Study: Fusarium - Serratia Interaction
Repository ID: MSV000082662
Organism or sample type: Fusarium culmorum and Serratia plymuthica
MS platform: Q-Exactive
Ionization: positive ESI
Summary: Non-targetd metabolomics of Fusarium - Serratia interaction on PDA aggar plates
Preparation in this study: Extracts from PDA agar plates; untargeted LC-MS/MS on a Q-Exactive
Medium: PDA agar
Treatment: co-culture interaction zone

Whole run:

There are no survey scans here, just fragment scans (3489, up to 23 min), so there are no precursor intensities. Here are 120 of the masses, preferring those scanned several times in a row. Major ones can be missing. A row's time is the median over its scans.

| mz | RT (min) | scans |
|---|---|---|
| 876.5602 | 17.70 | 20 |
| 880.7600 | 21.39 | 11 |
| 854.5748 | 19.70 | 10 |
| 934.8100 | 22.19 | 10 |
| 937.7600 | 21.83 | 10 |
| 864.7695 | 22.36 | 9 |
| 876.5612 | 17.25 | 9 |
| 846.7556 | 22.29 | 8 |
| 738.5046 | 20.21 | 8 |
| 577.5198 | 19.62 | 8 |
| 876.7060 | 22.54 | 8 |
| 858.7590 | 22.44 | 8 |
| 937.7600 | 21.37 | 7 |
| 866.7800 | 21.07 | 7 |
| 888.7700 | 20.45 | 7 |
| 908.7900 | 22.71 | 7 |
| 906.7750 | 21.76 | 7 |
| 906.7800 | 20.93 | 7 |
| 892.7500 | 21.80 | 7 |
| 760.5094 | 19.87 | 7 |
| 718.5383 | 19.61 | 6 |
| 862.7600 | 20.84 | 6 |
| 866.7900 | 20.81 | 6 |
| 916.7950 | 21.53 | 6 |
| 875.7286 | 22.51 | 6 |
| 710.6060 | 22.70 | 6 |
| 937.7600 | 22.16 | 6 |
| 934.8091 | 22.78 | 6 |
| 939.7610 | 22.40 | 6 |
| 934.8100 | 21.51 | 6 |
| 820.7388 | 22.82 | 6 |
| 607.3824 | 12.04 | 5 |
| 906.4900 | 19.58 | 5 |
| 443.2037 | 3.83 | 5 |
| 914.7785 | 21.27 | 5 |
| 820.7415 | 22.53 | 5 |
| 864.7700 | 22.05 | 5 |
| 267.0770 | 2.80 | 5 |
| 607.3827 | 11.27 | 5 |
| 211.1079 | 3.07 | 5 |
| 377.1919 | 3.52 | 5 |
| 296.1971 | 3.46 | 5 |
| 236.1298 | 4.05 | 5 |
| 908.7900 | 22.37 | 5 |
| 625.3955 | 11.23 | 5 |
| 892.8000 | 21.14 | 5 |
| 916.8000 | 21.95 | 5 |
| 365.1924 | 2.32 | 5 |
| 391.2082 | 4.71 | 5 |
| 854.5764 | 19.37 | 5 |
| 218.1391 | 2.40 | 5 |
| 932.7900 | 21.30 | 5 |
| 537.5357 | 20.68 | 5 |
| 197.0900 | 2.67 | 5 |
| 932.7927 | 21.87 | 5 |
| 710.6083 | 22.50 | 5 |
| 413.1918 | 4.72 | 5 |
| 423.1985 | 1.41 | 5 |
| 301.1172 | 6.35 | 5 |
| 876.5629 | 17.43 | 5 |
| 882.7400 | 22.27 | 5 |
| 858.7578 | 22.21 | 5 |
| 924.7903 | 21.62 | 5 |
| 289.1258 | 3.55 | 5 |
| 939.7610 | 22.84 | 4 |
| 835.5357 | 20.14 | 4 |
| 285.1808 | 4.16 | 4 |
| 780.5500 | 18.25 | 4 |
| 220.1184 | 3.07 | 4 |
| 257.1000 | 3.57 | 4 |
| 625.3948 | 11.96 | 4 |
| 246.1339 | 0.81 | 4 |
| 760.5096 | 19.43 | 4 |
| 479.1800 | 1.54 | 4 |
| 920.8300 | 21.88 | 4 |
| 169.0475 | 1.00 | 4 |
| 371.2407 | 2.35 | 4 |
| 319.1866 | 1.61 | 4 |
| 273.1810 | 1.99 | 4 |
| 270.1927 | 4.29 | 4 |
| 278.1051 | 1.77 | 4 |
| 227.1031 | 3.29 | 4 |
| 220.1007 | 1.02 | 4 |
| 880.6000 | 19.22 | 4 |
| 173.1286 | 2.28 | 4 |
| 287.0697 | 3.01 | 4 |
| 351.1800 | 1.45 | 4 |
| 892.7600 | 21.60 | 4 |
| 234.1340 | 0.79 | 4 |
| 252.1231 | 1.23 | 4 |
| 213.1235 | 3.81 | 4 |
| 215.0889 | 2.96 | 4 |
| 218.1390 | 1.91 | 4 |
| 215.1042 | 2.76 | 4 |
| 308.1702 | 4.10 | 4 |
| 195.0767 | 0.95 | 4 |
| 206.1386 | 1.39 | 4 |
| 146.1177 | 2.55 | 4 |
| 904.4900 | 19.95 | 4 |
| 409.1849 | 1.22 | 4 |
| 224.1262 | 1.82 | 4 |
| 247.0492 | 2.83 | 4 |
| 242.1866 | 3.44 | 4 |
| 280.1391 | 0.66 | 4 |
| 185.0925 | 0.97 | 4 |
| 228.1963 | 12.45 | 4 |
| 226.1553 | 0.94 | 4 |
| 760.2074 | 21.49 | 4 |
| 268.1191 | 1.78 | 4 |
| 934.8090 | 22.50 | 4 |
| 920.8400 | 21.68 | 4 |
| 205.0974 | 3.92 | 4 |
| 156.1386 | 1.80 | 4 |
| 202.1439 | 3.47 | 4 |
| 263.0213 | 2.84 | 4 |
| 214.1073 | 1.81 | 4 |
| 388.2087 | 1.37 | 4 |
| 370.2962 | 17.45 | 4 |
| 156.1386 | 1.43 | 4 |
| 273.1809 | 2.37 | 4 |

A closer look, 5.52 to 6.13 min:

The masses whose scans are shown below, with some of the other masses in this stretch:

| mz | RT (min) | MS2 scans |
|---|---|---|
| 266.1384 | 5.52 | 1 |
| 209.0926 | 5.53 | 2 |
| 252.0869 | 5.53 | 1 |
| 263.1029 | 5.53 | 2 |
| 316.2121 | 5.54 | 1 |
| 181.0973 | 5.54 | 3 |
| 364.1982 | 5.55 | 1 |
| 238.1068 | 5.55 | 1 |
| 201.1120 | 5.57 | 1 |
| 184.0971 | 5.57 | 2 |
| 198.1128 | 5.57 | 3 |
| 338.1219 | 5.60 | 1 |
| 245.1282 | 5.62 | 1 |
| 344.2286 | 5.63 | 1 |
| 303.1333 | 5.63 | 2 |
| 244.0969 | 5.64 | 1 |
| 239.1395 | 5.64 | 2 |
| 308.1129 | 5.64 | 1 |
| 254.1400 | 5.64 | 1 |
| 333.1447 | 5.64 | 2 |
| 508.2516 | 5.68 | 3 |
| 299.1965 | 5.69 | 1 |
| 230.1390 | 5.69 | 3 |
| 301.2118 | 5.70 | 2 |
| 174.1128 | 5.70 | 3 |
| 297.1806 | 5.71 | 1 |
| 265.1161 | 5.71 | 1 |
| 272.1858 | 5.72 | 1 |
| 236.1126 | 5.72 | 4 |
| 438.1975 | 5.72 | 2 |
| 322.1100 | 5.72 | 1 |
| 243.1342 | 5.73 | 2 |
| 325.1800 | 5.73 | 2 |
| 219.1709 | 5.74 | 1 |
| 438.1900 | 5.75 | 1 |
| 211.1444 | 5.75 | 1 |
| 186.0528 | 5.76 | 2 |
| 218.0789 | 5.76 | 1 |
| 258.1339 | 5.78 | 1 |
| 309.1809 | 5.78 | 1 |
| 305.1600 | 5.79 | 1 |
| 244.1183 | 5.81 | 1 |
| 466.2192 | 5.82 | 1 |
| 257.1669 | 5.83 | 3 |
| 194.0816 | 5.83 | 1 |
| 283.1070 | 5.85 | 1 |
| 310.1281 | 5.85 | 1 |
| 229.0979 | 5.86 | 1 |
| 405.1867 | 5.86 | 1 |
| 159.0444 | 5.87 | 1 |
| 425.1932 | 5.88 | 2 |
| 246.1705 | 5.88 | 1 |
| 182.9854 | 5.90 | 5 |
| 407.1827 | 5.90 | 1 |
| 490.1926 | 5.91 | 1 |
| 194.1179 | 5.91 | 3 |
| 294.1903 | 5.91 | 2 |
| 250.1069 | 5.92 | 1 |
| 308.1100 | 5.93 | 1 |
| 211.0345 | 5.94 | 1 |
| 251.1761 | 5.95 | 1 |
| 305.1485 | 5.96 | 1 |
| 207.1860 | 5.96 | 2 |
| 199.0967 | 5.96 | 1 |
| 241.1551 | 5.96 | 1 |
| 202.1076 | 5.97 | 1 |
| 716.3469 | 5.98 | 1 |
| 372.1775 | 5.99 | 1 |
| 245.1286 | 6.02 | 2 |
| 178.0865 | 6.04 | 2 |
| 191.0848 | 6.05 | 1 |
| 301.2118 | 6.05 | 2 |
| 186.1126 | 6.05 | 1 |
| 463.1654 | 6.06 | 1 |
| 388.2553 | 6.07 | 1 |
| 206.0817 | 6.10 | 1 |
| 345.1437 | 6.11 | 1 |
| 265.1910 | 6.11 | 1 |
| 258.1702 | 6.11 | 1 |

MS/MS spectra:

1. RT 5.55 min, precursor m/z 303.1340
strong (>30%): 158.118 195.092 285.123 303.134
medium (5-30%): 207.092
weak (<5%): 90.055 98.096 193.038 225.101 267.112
[M+H]+ of C16H18N2O4; best candidate, uncertain: Aspergillspin B, OCC(O)C(O)CC(O)c1nccc2c1[nH]c1ccccc12.
Candidates for C16H18N2O4 [M+H]+, with the chance of each: Aspergillspin B, OCC(O)C(O)CC(O)c1nccc2c1[nH]c1ccccc12, p=0.53; other, p=0.47
Peak formulas, by exact mass: 303.134 C16H19N2O4+ precursor; 285.123 C16H17N2O3+ (H2O lost); 267.112 C16H15N2O2+ (2 H2O lost); 207.092 C14H11N2+; 195.092 C13H11N2+ (C3H8O4 lost)

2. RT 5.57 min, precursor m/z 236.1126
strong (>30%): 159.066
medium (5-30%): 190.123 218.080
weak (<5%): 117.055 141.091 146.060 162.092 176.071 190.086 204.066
C9H18NO6+; most likely C9H14O6 as [M+NH4]+. No structure assigned. This scan alone may not settle the call.
Candidates for C9H14O6 [M+NH4]+, with the chance of each: triacetin, CC(=O)OCC(COC(C)=O)OC(C)=O, p=0.19; 1,1-diacetyloxypropan-2-yl acetate, CC(=O)OC(C)C(OC(C)=O)OC(C)=O, p=0.08; 6-(acetyloxymethoxy)-6-oxohexanoic acid, CC(=O)OCOC(=O)CCCCC(=O)O, p=0.07; 3,3-diacetyloxypropyl acetate, CC(=O)OCCC(OC(C)=O)OC(C)=O, p=0.04; other, p=0.62
Peak formulas, by exact mass: 159.066 C7H11O4+ (C2H7NO2 lost)

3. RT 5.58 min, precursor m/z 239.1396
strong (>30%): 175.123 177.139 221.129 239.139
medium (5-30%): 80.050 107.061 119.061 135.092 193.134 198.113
C12H19N2O3+; most likely C12H18N2O3 as [M+H]+. No structure assigned.
Peak formulas, by exact mass: 239.139 C12H19N2O3+ precursor; 221.129 C12H17N2O2+ (H2O lost); 198.113 C10H16NO3+ (C2H3N lost); 193.134 C11H17N2O+ (CH2O2 lost); 177.139 C11H17N2+ (CH2O3 lost); 175.123 C11H15N2+ (CH2O2 + H2O lost); 135.092 C8H11N2+ (C4H8O3 lost); 119.061 C7H7N2+ (C5H12O3 lost); 107.061 C6H7N2+ (C6H12O3 lost); 80.050 C5H6N+ (C7H13NO3 lost)

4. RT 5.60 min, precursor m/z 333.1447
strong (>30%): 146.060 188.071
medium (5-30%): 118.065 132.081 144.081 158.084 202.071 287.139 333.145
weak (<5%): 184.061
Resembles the [M+H]+ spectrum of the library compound (O=C(O)CCCC(NC(Cc1c[nH]c2ccccc12)C(=O)O)C(=O)O, m/z 349.1394); the precursor differs by -O. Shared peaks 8, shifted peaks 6. Formula C17H20N2O5, [M+H]+. Likely change: one oxygen fewer (a deoxy form).
Peak formulas, by exact mass: 333.145 C17H21N2O5+ precursor; 287.139 C16H19N2O3+ (CH2O2 lost); 202.071 C8H12NO5+ (C9H9N lost); 188.071 C11H10NO2+ (C6H11NO3 lost); 146.060 C9H8NO+ (C8H13NO4 lost); 144.081 C10H10N+ (C7H11NO5 lost); 132.081 C9H10N+; 118.065 C8H8N+

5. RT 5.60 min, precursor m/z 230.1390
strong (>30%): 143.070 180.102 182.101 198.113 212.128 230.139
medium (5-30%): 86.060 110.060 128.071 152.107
C11H20NO4+; most likely C11H19NO4 as [M+H]+. No structure assigned.
Peak formulas, by exact mass: 230.139 C11H20NO4+ precursor; 212.128 C11H18NO3+ (H2O lost); 198.113 C10H16NO3+ (CH4O lost); 180.102 C10H14NO2+; 152.107 C9H14NO+ (C2H6O3 lost); 143.070 C7H11O3+ (C4H9NO lost); 128.071 C6H10NO2+ (C5H10O2 lost); 110.060 C6H8NO+ (C5H12O3 lost); 86.060 C4H8NO+ (C7H12O3 lost)

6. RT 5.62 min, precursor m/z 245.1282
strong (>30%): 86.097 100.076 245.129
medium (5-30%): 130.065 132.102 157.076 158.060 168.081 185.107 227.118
Composition C14H17N2O2+; not identified further.
Peak formulas, by exact mass: 245.129 C14H17N2O2+ precursor; 227.118 C14H15N2O+ (H2O lost); 185.107 C12H13N2+ (C2H4O2 lost); 168.081 C12H10N+ (C2H7NO2 lost); 158.060 C10H8NO+ (C4H9NO lost); 157.076 C10H9N2+ (C4H8O2 lost); 130.065 C9H8N+ (C5H9NO2 lost); 100.076 C5H10NO+ (C9H7NO lost); 86.097 C5H12N+ (C9H5NO2 lost)

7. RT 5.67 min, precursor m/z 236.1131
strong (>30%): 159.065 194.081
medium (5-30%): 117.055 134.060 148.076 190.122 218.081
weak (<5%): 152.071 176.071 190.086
[M+NH4]+ of C9H14O6, probably triacetin, CC(=O)OCC(COC(C)=O)OC(C)=O. Likely class: Glycerolipids.
Candidates for C9H14O6 [M+NH4]+, with the chance of each: triacetin, CC(=O)OCC(COC(C)=O)OC(C)=O, p=0.85; other, p=0.15
Peak formulas, by exact mass: 159.065 C7H11O4+ (C2H7NO2 lost); 117.055 C5H9O3+ (C4H9NO3 lost)

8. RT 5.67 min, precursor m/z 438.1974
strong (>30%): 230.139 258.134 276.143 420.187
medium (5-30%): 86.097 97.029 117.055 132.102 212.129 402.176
Composition C18H32NO11+; not identified further.
Peak formulas, by exact mass: 420.187 C18H30NO10+ (H2O lost); 402.176 C18H28NO9+ (2 H2O lost); 276.143 C12H22NO6+ (C6H10O5 lost); 258.134 C12H20NO5+ (C6H12O6 lost); 230.139 C11H20NO4+; 212.129 C11H18NO3+; 132.102 C6H14NO2+; 117.055 C5H9O3+; 97.029 C5H5O2+; 86.097 C5H12N+

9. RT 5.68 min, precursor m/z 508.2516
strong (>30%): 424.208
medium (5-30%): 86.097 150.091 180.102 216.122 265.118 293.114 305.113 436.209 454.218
Losses from the precursor: 3 H2O to 454.218. Fragments with one fitting formula: 86.097 C5H12N+. Possible markers: 86.097 (leucine or isoleucine immonium).

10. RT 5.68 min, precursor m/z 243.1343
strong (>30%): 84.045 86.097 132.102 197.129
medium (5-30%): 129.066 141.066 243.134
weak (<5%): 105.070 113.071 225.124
C11H19N2O4+; most likely C11H18N2O4 as [M+H]+. No structure assigned. Likely class: Carboxylic acids and derivatives.
Candidates for C11H18N2O4 [M+H]+, with the chance of each: 3-(5-butan-2-yl-3,6-dioxopiperazin-2-yl)propanoic acid, CCC(C)C1NC(=O)C(CCC(=O)O)NC1=O, p=0.07; PyroglutamylIsoleucine, CCC(C)C(NC(=O)C1CCC(=O)N1)C(=O)O, p=0.06; Pyroglutamylleucine, CC(C)CC(NC(=O)C1CCC(=O)N1)C(=O)O, p=0.05; other, p=0.82
Peak formulas, by exact mass: 243.134 C11H19N2O4+ precursor; 197.129 C10H17N2O2+ (CH2O2 lost); 141.066 C6H9N2O2+ (C5H10O2 lost); 132.102 C6H14NO2+ (C5H5NO2 lost); 129.066 C5H9N2O2+ (C6H10O2 lost); 86.097 C5H12N+ (C6H7NO4 lost); 84.045 C4H6NO+ (C7H13NO3 lost)

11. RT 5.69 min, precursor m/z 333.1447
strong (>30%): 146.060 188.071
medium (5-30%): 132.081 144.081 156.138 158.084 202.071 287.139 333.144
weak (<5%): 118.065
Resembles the [M+H]+ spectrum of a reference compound (CCC(C)C(NC(Cc1c[nH]c2ccccc12)C(=O)O)C(=O)O, m/z 319.1652); the precursor differs by +O -H2. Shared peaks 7, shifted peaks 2. Ion C17H21N2O5+, neutral C17H20N2O5. Likely change: CH2 oxidized to a carbonyl.
Peak formulas, by exact mass: 333.144 C17H21N2O5+ precursor; 287.139 C16H19N2O3+ (CH2O2 lost); 188.071 C11H10NO2+ (C6H11NO3 lost); 146.060 C9H8NO+ (C8H13NO4 lost); 144.081 C10H10N+ (C7H11NO5 lost); 132.081 C9H10N+; 118.065 C8H8N+

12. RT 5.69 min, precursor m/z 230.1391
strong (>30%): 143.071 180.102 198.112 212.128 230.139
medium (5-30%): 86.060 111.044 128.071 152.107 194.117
Composition C11H20NO4+; not identified further.
Peak formulas, by exact mass: 230.139 C11H20NO4+ precursor; 212.128 C11H18NO3+ (H2O lost); 198.112 C10H16NO3+ (CH4O lost); 194.117 C11H16NO2+ (2 H2O lost); 180.102 C10H14NO2+; 152.107 C9H14NO+ (C2H6O3 lost); 143.071 C7H11O3+ (C4H9NO lost); 128.071 C6H10NO2+ (C5H10O2 lost); 111.044 C6H7O2+ (C5H13NO2 lost); 86.060 C4H8NO+ (C7H12O3 lost)

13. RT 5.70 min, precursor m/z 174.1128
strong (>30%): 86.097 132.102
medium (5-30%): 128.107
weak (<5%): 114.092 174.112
Tentatively N-acetyl-l-leucine, CC(=O)NC(CC(C)C)C(=O)O or a related isomer (C8H15NO3, [M+H]+). Likely class: Carboxylic acids and derivatives.
Peak formulas, by exact mass: 174.112 C8H16NO3+ precursor; 132.102 C6H14NO2+ (C2H2O lost); 128.107 C7H14NO+ (CH2O2 lost); 86.097 C5H12N+ (C3H4O3 lost)

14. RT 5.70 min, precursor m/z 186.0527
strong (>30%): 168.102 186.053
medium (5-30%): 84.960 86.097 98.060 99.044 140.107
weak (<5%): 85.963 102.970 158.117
Composition C9H9NNaO2+; not identified further. Another ion of the same compound would help confirm this. Some main peaks are unassigned, so the spectrum may be mixed.

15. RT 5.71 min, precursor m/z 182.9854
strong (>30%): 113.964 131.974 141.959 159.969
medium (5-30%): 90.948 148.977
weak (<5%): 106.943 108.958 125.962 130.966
Likely inorganic or metal-containing ion.

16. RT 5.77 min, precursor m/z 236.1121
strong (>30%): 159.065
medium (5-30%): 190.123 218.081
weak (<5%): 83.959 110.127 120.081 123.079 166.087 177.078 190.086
[M+NH4]+ of C9H14O6; best candidate, uncertain: triacetin, CC(=O)OCC(COC(C)=O)OC(C)=O.
Candidates for C9H14O6 [M+NH4]+, with the chance of each: triacetin, CC(=O)OCC(COC(C)=O)OC(C)=O, p=0.61; other, p=0.39
Peak formulas, by exact mass: 159.065 C7H11O4+ (C2H7NO2 lost)

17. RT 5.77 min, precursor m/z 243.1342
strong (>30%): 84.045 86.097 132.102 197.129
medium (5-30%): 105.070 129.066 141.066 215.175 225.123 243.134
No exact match. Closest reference: Pyroglutamylvaline, CC(C)C(NC(=O)C1CCC(=O)N1)C(=O)O ([M+H]+ 229.1183), shifted by +14.0157 (+CH2). 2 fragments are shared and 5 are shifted. So [M+H]+ of C11H18N2O4. Probably one more CH2 (methylated form or homolog); the site is not known. The scaffold is a hypothesis.
Peak formulas, by exact mass: 243.134 C11H19N2O4+ precursor; 225.123 C11H17N2O3+ (H2O lost); 197.129 C10H17N2O2+ (CH2O2 lost); 132.102 C6H14NO2+ (C5H5NO2 lost); 129.066 C5H9N2O2+ (C6H10O2 lost); 86.097 C5H12N+ (C6H7NO4 lost); 84.045 C4H6NO+ (C7H13NO3 lost)

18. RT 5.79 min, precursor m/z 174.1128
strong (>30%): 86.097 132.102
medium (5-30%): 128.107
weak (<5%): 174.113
Tentatively N-acetyl-l-leucine, CC(=O)NC(CC(C)C)C(=O)O or a related isomer (C8H15NO3, [M+H]+). Likely class: Carboxylic acids and derivatives.
Peak formulas, by exact mass: 174.113 C8H16NO3+ precursor; 132.102 C6H14NO2+ (C2H2O lost); 128.107 C7H14NO+ (CH2O2 lost); 86.097 C5H12N+ (C3H4O3 lost)

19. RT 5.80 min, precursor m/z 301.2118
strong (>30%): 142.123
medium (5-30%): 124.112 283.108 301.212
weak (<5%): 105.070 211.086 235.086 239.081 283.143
C15H29N2O4+; most likely C15H28N2O4 as [M+H]+. No structure assigned. Likely class: Carboxylic acids and derivatives.
Peak formulas, by exact mass: 301.212 C15H29N2O4+ precursor; 142.123 C8H16NO+ (C7H13NO3 lost); 124.112 C8H14N+ (C7H15NO4 lost)

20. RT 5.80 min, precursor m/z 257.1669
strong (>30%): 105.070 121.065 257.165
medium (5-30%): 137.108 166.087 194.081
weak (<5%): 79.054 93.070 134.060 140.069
C16H21N2O+; most likely C16H20N2O as [M+H]+. No structure assigned.
Peak formulas, by exact mass: 257.165 C16H21N2O+ precursor; 137.108 C8H13N2+ (C8H8O lost); 134.060 C8H8NO+ (C8H13N lost); 121.065 C8H9O+ (C8H12N2 lost); 105.070 C8H9+ (C8H12N2O lost)

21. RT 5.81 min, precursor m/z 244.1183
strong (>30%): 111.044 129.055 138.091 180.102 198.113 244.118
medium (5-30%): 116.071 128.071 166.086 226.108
C11H18NO5+; most likely C11H17NO5 as [M+H]+. No structure assigned. Likely class: Carboxylic acids and derivatives.
Peak formulas, by exact mass: 244.118 C11H18NO5+ precursor; 226.108 C11H16NO4+ (H2O lost); 198.113 C10H16NO3+ (CH2O2 lost); 180.102 C10H14NO2+ (CH2O2 + H2O lost); 166.086 C9H12NO2+ (C2H6O3 lost); 138.091 C8H12NO+ (C3H6O4 lost); 129.055 C6H9O3+ (C5H9NO2 lost); 128.071 C6H10NO2+ (C5H8O3 lost); 116.071 C5H10NO2+ (C6H8O3 lost); 111.044 C6H7O2+ (C5H11NO3 lost)

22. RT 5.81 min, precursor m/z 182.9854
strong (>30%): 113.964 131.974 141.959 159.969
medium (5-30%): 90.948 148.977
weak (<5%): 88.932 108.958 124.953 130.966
Likely inorganic or metal-containing ion.

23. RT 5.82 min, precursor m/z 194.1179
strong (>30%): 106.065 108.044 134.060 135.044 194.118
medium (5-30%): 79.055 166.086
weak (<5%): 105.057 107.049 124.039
C11H16NO2+; most likely C11H15NO2 as [M+H]+. No structure assigned.
Peak formulas, by exact mass: 194.118 C11H16NO2+ precursor; 166.086 C9H12NO2+ (C2H4 lost); 135.044 C8H7O2+ (C3H9N lost); 134.060 C8H8NO+ (C3H8O lost); 108.044 C6H6NO+ (C5H10O lost); 106.065 C7H8N+ (C4H8O2 lost); 79.055 C6H7+ (C5H9NO2 lost)

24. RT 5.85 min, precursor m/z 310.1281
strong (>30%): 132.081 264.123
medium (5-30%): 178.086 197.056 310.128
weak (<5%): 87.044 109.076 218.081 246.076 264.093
Losses from the precursor: CH2O2 to 264.123, C5H8O4 to 178.086. Fragments with one fitting formula: 132.081 C9H10N+.

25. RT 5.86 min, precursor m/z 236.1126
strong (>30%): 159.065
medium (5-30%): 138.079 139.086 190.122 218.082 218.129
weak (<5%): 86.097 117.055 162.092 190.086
Composition C9H18NO6+; not identified further. This scan alone may not settle the call.
Candidates for C9H14O6 [M+NH4]+, with the chance of each: triacetin, CC(=O)OCC(COC(C)=O)OC(C)=O, p=0.44; other, p=0.56
Peak formulas, by exact mass: 159.065 C7H11O4+ (C2H7NO2 lost)

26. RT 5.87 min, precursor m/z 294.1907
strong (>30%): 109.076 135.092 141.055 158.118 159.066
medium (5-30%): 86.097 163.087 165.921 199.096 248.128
Fragments with one fitting formula: 109.076 C6H9N2+, 86.097 C5H12N+. Possible markers: 86.097 (leucine or isoleucine immonium).

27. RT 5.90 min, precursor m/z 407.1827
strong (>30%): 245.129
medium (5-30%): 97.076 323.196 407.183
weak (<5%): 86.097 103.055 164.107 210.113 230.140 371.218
Ion formula probably C20H27N2O7+. Another ion of the same compound would help confirm this.
Peak formulas, by exact mass: 407.183 C20H27N2O7+ precursor; 323.196 C17H27N2O4+ (C3O3 lost); 245.129 C14H17N2O2+ (C6H10O5 lost); 97.076 C5H9N2+

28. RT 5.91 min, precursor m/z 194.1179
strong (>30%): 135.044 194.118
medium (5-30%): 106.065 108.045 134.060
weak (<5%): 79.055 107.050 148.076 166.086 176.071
Composition C11H16NO2+; not identified further. Likely class: Carboxylic acids and derivatives.
Peak formulas, by exact mass: 194.118 C11H16NO2+ precursor; 166.086 C9H12NO2+ (C2H4 lost); 148.076 C9H10NO+ (C2H6O lost); 135.044 C8H7O2+ (C3H9N lost); 134.060 C8H8NO+ (C3H8O lost); 108.045 C6H6NO+ (C5H10O lost); 107.050 C7H7O+ (C4H9NO lost); 106.065 C7H8N+ (C4H8O2 lost)

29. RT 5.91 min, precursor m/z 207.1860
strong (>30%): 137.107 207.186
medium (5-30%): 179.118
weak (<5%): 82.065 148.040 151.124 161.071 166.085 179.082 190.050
Ion formula probably C13H23N2+.
Peak formulas, by exact mass: 207.186 C13H23N2+ precursor; 137.107 C8H13N2+ (C5H10 lost)

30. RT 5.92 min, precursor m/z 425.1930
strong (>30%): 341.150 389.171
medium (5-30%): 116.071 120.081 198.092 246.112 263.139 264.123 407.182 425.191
C20H29N2O8+; most likely C20H28N2O8 as [M+H]+. No structure assigned. Likely class: Carboxylic acids and derivatives.
Candidates for C20H28N2O8 [M+H]+, with the chance of each: O=C(CNC(Cc1ccccc1)C(=O)N1CCCC1C(=O)O)C(O)C(O)C(O)CO (in silico), p=0.13; O=C(O)C1CCCN1C(=O)C(Cc1ccccc1)NCC1(O)OC(CO)C(O)C1O (in silico), p=0.04; other, p=0.83
Peak formulas, by exact mass: 425.191 C20H29N2O8+ precursor; 407.182 C20H27N2O7+ (H2O lost); 389.171 C20H25N2O6+ (2 H2O lost); 341.150 C19H21N2O4+; 264.123 C14H18NO4+ (C6H11NO4 lost); 263.139 C14H19N2O3+ (C6H10O5 lost); 246.112 C14H16NO3+ (C6H13NO5 lost); 198.092 C13H12NO+; 120.081 C8H10N+; 116.071 C5H10NO2+

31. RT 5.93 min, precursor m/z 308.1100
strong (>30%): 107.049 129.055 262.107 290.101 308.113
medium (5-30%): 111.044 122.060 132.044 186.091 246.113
Composition C15H18NO6+; not identified further.
Peak formulas, by exact mass: 308.113 C15H18NO6+ precursor; 290.101 C15H16NO5+ (H2O lost); 262.107 C14H16NO4+ (CH2O2 lost); 246.113 C14H16NO3+ (CH2O3 lost); 186.091 C12H12NO+ (C3H6O5 lost); 132.044 C8H6NO+ (C7H12O5 lost); 129.055 C6H9O3+ (C9H9NO3 lost); 122.060 C7H8NO+ (C8H10O5 lost); 111.044 C6H7O2+ (C9H11NO4 lost); 107.049 C7H7O+

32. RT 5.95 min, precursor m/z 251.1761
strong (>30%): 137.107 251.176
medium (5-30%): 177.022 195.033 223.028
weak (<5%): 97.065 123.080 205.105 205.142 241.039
Ion formula probably C14H23N2O2+.
Peak formulas, by exact mass: 251.176 C14H23N2O2+ precursor; 137.107 C8H13N2+ (C6H10O2 lost)

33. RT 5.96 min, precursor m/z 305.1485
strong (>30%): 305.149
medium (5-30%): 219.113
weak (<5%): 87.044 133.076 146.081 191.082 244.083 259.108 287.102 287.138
Candidate ion formulas, none certain: C16H21N2O4+ 0.57. If right, neutral C16H20N2O4, [M+H]+. Assuming C16H21N2O4+: peaks explained: 259.108 C14H15N2O3+, 219.113 C12H15N2O2+, 133.076 C8H9N2+, 87.044 C4H7O2+.

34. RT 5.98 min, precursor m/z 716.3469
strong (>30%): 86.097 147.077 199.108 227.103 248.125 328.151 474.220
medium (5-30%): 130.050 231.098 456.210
Ion formula probably C30H50N7O13+.
Peak formulas, by exact mass: 199.108 C9H15N2O3+; 147.077 C5H11N2O3+; 130.050 C5H8NO3+; 86.097 C5H12N+

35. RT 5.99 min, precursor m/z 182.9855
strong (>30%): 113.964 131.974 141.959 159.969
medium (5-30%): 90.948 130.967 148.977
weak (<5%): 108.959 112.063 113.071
Likely inorganic or metal-containing ion.

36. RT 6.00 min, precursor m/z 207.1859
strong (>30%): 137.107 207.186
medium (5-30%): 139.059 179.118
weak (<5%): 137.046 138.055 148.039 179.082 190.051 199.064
Ion formula probably C13H23N2+.
Peak formulas, by exact mass: 207.186 C13H23N2+ precursor; 137.107 C8H13N2+ (C5H10 lost)

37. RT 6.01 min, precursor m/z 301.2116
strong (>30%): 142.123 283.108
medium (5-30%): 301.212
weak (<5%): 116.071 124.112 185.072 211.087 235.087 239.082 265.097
C15H29N2O4+; most likely C15H28N2O4 as [M+H]+. No structure assigned. Likely class: Carboxylic acids and derivatives.
Peak formulas, by exact mass: 301.212 C15H29N2O4+ precursor; 142.123 C8H16NO+ (C7H13NO3 lost); 124.112 C8H14N+ (C7H15NO4 lost)

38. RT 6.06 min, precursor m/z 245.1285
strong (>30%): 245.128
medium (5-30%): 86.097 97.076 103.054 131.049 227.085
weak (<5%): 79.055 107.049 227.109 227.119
Ion formula probably C14H17N2O2+.
Peak formulas, by exact mass: 245.128 C14H17N2O2+ precursor; 227.119 C14H15N2O+ (H2O lost); 131.049 C9H7O+ (C5H10N2O lost); 107.049 C7H7O+ (C7H10N2O lost); 103.054 C8H7+ (C6H10N2O2 lost); 97.076 C5H9N2+ (C9H8O2 lost); 86.097 C5H12N+ (C9H5NO2 lost)

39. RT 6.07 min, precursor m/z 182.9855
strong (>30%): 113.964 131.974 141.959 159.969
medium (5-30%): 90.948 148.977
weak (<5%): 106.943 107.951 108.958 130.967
Likely inorganic or metal-containing ion.

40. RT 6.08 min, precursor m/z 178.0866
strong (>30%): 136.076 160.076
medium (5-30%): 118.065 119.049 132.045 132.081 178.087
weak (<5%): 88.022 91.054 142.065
C10H12NO2+; most likely C10H11NO2 as [M+H]+. No structure assigned.
Candidates for C10H11NO2 [M+H]+, with the chance of each: 3-(2-hydroxyethyl)-1,3-dihydroindol-2-one, O=C1Nc2ccccc2C1CCO, p=0.09; 3-hydroxy-1,3,4,5-tetrahydro-1-benzazepin-2-one, O=C1Nc2ccccc2CCC1O, p=0.08; 3a-Hydroxyfuroindoline, OC12CCOC1Nc1ccccc12, p=0.04; CC1c2ccccc2NC(=O)C1O (in silico), p=0.03; other, p=0.76
Peak formulas, by exact mass: 178.087 C10H12NO2+ precursor; 160.076 C10H10NO+ (H2O lost); 136.076 C8H10NO+ (C2H2O lost); 132.081 C9H10N+ (CH2O2 lost); 132.045 C8H6NO+ (C2H6O lost); 119.049 C8H7O+ (C2H5NO lost); 118.065 C8H8N+ (C2H4O2 lost); 91.054 C7H7+ (C3H5NO2 lost)

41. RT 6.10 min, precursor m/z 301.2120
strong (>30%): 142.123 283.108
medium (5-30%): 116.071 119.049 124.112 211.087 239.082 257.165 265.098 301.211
C15H29N2O4+; most likely C15H28N2O4 as [M+H]+. No structure assigned.

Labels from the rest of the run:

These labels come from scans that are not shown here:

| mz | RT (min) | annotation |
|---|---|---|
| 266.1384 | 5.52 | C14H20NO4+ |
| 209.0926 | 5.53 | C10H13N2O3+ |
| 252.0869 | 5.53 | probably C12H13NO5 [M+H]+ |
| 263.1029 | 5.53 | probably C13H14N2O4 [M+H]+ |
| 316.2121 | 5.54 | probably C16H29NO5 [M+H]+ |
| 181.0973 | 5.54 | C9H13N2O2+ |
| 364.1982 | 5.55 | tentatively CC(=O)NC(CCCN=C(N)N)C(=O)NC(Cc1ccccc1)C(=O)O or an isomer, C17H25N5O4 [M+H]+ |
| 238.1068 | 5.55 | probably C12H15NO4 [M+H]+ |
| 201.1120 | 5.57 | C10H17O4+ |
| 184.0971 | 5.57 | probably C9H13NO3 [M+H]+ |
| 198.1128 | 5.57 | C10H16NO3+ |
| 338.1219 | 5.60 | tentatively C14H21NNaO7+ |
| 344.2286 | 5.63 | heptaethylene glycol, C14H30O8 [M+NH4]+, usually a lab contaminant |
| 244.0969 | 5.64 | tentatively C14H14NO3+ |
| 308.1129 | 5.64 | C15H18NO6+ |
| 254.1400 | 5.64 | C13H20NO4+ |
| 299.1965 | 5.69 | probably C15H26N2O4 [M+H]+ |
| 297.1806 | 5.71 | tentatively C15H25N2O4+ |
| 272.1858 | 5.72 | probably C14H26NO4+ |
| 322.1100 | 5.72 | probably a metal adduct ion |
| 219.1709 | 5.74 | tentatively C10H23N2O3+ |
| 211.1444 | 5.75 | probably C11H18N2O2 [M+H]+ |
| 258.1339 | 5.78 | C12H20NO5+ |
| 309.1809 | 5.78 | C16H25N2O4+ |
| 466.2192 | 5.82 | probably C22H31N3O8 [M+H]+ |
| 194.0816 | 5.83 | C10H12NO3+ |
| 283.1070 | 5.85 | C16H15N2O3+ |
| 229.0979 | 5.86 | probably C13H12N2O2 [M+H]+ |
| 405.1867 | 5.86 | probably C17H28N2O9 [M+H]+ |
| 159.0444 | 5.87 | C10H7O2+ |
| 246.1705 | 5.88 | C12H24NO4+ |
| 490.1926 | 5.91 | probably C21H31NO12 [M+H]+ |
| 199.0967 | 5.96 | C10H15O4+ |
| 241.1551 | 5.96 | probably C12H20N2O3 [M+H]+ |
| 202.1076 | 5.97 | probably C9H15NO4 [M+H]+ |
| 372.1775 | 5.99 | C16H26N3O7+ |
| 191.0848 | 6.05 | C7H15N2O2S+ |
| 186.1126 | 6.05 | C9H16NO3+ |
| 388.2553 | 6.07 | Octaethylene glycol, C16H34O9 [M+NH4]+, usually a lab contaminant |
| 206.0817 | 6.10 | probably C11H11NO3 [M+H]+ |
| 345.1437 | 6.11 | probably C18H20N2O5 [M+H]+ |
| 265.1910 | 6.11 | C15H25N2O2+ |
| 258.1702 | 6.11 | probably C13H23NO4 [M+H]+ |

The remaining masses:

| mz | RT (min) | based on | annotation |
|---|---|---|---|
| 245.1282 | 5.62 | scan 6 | C14H17N2O2+ |
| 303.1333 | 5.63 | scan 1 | tentatively Aspergillspin B, C16H18N2O4 [M+H]+ |
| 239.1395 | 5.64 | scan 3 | probably C12H18N2O3 [M+H]+ |
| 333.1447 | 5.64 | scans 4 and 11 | probably C17H20N2O5 [M+H]+ |
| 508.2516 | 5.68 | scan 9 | not assigned |
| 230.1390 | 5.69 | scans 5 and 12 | probably C11H19NO4 [M+H]+ |
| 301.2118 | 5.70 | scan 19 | probably C15H28N2O4 [M+H]+ |
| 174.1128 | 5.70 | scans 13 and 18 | tentatively N-acetyl-l-leucine or an isomer, C8H15NO3 [M+H]+ |
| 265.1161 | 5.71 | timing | probably [M+Na]+ of the molecule that gives 243.1342 (C11H18N2O4) |
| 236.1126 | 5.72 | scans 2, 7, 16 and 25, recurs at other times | likely triacetin, C9H14O6 [M+NH4]+ (perhaps background, or a peak's tail) |
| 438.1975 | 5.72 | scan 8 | C18H32NO11+ |
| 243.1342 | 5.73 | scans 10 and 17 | probably C11H18N2O4 [M+H]+ |
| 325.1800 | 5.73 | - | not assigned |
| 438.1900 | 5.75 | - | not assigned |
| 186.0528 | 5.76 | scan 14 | probably C9H9NNaO2+ (the spectrum may be mixed) |
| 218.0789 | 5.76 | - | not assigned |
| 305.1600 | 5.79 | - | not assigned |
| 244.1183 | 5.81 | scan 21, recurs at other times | probably C11H17NO5 [M+H]+ (perhaps background, or a peak's tail) |
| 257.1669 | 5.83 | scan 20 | probably C16H20N2O [M+H]+ |
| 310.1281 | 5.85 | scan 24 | not assigned |
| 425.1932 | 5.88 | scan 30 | probably C20H28N2O8 [M+H]+ |
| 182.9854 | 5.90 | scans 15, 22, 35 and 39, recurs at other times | probably an inorganic or metal-containing ion (perhaps background, or a peak's tail) |
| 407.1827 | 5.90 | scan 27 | tentatively C20H27N2O7+ |
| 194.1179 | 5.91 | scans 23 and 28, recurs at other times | probably C11H15NO2 [M+H]+ (perhaps background, or a peak's tail) |
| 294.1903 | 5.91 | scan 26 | not assigned |
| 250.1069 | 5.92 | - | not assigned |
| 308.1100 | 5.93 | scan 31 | C15H18NO6+ |
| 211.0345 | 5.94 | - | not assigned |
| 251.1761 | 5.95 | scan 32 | tentatively C14H23N2O2+ |
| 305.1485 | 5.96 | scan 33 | not assigned |
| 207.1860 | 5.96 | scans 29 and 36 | tentatively C13H23N2+ |
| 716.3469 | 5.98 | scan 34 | tentatively C30H50N7O13+ |
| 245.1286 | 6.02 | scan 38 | tentatively C14H17N2O2+ |
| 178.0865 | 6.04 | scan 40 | probably C10H11NO2 [M+H]+ |
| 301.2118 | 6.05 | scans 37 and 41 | probably C15H28N2O4 [M+H]+ |
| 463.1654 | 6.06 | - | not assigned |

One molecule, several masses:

- At 5.73 min, 2 masses probably come from one molecule, C11H18N2O4: 243.1342 [M+H]+ and 265.1161 [M+Na]+.